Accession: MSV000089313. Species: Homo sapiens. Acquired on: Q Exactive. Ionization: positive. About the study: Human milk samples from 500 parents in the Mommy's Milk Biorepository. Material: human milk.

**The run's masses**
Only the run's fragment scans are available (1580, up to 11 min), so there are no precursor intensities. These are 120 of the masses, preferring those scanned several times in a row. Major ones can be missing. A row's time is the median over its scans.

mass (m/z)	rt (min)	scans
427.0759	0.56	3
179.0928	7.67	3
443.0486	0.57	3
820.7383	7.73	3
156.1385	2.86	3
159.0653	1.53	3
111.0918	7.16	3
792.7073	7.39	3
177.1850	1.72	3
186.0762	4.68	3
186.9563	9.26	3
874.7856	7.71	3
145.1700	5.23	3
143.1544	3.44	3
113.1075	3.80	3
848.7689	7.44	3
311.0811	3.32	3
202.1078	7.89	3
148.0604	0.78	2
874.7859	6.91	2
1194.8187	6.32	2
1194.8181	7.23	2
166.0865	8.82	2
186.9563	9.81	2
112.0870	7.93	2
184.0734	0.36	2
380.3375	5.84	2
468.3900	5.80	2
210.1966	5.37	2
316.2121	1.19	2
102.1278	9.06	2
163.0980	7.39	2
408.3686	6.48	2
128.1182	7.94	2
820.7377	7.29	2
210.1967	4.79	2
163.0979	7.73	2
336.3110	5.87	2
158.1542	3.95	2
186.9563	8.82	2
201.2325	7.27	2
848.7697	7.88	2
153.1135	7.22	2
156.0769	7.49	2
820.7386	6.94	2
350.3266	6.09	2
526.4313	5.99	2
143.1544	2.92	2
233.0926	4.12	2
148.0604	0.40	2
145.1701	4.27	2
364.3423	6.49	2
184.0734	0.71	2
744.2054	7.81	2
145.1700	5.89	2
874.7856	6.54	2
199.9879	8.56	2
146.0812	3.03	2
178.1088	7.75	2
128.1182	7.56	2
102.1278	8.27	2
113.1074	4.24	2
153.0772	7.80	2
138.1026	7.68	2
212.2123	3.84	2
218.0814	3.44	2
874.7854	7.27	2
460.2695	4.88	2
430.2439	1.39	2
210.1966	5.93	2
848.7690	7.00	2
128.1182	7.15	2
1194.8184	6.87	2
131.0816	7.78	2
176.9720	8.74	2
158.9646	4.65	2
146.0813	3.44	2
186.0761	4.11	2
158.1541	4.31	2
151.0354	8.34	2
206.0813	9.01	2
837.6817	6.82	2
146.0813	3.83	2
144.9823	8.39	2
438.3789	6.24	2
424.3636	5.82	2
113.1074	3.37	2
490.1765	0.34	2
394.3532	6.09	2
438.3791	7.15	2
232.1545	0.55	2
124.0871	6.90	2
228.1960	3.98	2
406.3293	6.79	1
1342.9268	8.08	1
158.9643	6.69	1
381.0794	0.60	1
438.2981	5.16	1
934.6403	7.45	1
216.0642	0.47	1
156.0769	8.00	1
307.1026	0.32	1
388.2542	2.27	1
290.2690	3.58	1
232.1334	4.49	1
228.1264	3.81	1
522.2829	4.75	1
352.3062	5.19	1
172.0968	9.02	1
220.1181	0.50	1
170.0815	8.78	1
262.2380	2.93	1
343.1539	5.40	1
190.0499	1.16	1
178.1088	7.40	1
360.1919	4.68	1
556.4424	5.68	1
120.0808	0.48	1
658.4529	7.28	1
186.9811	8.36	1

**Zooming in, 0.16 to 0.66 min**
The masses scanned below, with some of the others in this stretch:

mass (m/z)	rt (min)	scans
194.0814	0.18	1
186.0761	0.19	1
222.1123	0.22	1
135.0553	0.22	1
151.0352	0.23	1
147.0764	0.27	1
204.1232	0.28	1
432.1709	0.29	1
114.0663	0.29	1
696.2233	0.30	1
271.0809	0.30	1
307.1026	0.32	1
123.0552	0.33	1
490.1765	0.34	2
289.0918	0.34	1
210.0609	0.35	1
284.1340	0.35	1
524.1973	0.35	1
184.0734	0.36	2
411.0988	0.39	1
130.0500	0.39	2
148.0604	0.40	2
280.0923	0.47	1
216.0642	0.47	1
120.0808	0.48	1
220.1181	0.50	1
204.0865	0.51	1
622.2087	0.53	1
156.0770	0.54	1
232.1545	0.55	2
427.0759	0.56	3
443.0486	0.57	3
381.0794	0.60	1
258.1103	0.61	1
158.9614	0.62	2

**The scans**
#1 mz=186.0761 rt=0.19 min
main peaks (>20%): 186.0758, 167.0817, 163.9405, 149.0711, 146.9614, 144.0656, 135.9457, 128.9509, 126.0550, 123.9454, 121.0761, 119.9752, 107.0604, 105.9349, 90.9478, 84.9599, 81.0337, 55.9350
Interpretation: The ion is C8H12NO4+. This scan alone may not settle the call. Much of the strong signal is not assigned to this ion.

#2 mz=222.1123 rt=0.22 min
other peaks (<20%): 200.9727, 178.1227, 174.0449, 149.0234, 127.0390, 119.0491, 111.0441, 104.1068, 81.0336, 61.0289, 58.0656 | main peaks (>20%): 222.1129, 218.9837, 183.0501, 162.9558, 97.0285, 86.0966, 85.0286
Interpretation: Tentative composition C12H16NO3+. Estimated probability 0.61.
Fragment ions:
m/z 58.0656 C3H8N+
m/z 61.0289 C2H5O2+
m/z 81.0336 C5H5O+
m/z 85.0286 C4H5O2+
m/z 86.0966 C5H12N+
m/z 97.0285 C5H5O2+
m/z 111.0441 C6H7O2+
m/z 119.0491 C8H7O+
m/z 127.0390 C6H7O3+
m/z 149.0234 C8H5O3+
m/z 178.1227 C11H16NO+
m/z 222.1129 precursor

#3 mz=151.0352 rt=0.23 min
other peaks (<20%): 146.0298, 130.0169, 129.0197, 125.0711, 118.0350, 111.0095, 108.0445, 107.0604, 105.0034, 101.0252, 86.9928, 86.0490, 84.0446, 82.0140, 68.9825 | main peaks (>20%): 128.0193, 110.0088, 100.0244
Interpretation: Reads as magnesium adduct ion (MgC5H7N2O2+). Estimated probability 0.79.

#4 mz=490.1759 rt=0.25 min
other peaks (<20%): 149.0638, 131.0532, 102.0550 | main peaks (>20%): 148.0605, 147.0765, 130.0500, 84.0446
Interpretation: Reads as magnesium adduct ion (MgC17H30N4O11+). Estimated probability 0.56.

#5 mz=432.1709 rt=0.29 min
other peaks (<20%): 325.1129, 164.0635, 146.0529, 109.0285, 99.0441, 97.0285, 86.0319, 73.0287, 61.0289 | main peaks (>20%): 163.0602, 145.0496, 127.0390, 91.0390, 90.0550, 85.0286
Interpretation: Tentative composition C15H30NO13+. Estimated probability 0.58.
Fragment ions:
m/z 61.0289 C2H5O2+
m/z 73.0287 C3H5O2+
m/z 85.0286 C4H5O2+
m/z 91.0390 C3H7O3+
m/z 97.0285 C5H5O2+
m/z 127.0390 C6H7O3+
m/z 145.0496 C6H9O4+
m/z 163.0602 C6H11O5+

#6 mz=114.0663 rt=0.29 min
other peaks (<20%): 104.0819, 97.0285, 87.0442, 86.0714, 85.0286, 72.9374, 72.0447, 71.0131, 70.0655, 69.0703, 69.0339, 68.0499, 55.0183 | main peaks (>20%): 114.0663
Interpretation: The ion is C4H8N3O+.

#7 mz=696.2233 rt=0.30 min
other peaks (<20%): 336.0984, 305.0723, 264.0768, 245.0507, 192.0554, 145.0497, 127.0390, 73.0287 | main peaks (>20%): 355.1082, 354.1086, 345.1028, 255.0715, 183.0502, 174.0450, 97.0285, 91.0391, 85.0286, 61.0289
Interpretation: Small ions: 145.0497 C6H9O4+, 127.0390 C6H7O3+, 97.0285 C5H5O2+, 91.0391 C3H7O3+, 85.0286 C4H5O2+, 73.0287 C3H5O2+, 61.0289 C2H5O2+.

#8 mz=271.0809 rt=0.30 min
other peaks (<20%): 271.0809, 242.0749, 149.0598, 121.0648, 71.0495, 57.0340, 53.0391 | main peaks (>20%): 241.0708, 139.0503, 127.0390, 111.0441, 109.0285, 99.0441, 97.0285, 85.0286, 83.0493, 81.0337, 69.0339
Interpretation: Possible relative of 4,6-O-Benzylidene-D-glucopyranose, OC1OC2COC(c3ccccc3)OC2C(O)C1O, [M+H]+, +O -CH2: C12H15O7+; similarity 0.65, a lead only. Ranked ion formulas (unconfirmed): C12H15O7+ 0.72. The first would be C12H14O7 as [M+H]+. Under C12H15O7+: peaks explained: 241.0708 C11H13O6+, 149.0598 C9H9O2+, 127.0390 C6H7O3+, 121.0648 C8H9O+, 111.0441 C6H7O2+, 109.0285 C6H5O2+, 99.0441 C5H7O2+, 97.0285 C5H5O2+, 85.0286 C4H5O2+, 83.0493 C5H7O+, 81.0337 C5H5O+, 71.0495 C4H7O+, 69.0339 C4H5O+, 57.0340 C3H5O+, 53.0391 C4H5+. Mass differences fit CH2O to 241.0708, C6H10O5 to 109.0285.

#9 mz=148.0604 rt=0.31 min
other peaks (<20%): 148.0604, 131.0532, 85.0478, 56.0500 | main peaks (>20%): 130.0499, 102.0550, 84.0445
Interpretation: [M+H]+, C5H9NO4, NC(CCC(=O)O)C(=O)O, glutamic acid [level 2]. (Carboxylic acids and derivatives).
Fragment ions:
m/z 56.0500 C3H6N+
m/z 84.0445 C4H6NO+
m/z 102.0550 C4H8NO2+
m/z 130.0499 C5H8NO3+
m/z 148.0604 precursor

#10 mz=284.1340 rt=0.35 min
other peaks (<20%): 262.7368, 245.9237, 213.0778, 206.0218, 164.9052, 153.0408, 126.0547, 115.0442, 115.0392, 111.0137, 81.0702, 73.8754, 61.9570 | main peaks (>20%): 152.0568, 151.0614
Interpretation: Small ions: 151.0614 C6H7N4O+, 81.0702 C6H9+.

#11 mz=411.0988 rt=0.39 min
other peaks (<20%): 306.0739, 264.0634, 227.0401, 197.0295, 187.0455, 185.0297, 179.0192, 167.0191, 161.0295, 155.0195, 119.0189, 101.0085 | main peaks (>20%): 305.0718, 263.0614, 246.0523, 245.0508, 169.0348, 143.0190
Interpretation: Ranked ion formulas (unconfirmed): C19H20N2NaO5S+ 0.14.

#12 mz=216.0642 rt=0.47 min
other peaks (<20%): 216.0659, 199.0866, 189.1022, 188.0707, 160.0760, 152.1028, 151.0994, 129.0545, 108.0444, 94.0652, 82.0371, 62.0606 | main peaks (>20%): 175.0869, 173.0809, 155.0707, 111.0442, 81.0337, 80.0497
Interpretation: Small ions: 155.0707 C8H11O3+, 111.0442 C6H7O2+, 108.0444 C6H6NO+, 94.0652 C6H8N+, 81.0337 C5H5O+, 80.0497 C5H6N+.

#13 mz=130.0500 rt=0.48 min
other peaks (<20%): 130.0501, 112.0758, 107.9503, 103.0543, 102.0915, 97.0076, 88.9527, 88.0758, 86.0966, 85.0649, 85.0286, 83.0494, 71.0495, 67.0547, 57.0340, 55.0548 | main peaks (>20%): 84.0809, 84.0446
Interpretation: Appears at about the same time as scan 9, and the two masses fit one molecule, C5H9NO4, as [M+H]+ there and [M+H-H2O]+ here. Without that clue: [M+H]+ of C5H7NO3; best candidate, uncertain: Pyroglutamic acid, O=C1CCC(C(=O)O)N1. Estimated probability 0.64.
Fragment ions:
m/z 55.0548 C4H7+
m/z 57.0340 C3H5O+
m/z 71.0495 C4H7O+
m/z 84.0446 C4H6NO+
m/z 85.0286 C4H5O2+
m/z 130.0501 precursor
Ranked candidates:
64% Pyroglutamic acid, O=C1CCC(C(=O)O)N1 as [M+H]+
9% glutamic acid, NC(CCC(=O)O)C(=O)O as [M+H-H2O]+
27% none of these

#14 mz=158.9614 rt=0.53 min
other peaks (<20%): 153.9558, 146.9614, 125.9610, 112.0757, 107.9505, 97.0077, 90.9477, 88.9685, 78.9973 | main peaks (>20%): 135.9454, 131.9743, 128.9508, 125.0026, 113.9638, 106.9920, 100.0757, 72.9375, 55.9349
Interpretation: Likely salt cluster ion. Estimated probability 0.80.

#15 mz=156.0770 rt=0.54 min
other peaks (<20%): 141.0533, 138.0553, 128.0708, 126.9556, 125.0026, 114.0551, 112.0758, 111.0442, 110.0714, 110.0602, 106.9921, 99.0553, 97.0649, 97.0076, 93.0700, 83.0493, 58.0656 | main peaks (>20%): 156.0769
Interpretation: C6H10N3O2+; most likely C6H9N3O2 as [M+H]+. No structure assigned.

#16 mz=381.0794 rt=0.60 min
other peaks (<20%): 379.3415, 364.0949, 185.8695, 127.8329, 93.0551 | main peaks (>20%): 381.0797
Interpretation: Tentative composition C15H18NaO10+. This scan alone may not settle the call.

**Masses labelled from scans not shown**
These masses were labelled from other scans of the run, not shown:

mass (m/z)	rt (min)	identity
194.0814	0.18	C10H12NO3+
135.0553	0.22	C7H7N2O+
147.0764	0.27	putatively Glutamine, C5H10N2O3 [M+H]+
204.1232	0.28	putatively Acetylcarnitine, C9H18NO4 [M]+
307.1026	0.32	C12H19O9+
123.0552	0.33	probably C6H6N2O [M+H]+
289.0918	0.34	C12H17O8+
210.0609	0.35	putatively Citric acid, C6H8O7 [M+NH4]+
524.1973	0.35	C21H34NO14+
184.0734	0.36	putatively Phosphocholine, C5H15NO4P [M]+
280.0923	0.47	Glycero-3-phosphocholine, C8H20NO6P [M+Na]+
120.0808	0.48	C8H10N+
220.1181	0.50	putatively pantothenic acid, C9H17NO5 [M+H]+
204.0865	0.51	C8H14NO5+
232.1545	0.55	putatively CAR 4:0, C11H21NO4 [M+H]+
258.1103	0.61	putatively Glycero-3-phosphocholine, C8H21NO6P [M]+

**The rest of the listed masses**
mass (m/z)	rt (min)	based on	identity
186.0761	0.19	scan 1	probably C8H12NO4+ (the spectrum may be mixed)
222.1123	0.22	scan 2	tentatively C12H16NO3+
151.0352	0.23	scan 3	probably a magnesium adduct ion
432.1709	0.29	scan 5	tentatively C15H30NO13+
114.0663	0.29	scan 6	probably C4H8N3O+
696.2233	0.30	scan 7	not assigned
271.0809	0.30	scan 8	not assigned
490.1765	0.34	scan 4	probably a magnesium adduct ion
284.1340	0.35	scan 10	not assigned
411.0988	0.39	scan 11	not assigned
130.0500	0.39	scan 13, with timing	tentatively Pyroglutamic acid, C5H7NO3 [M+H]+, though it may just be [M+H-H2O]+ of the molecule that gives 148.0604 (putatively glutamic acid)
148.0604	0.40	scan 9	putatively glutamic acid, C5H9NO4 [M+H]+
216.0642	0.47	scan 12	not assigned
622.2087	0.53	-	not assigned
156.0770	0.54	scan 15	probably C6H9N3O2 [M+H]+
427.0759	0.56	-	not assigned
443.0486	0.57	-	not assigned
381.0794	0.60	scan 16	tentatively C15H18NaO10+
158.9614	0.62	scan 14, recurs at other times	probably a salt cluster ion (perhaps background, or a peak's tail)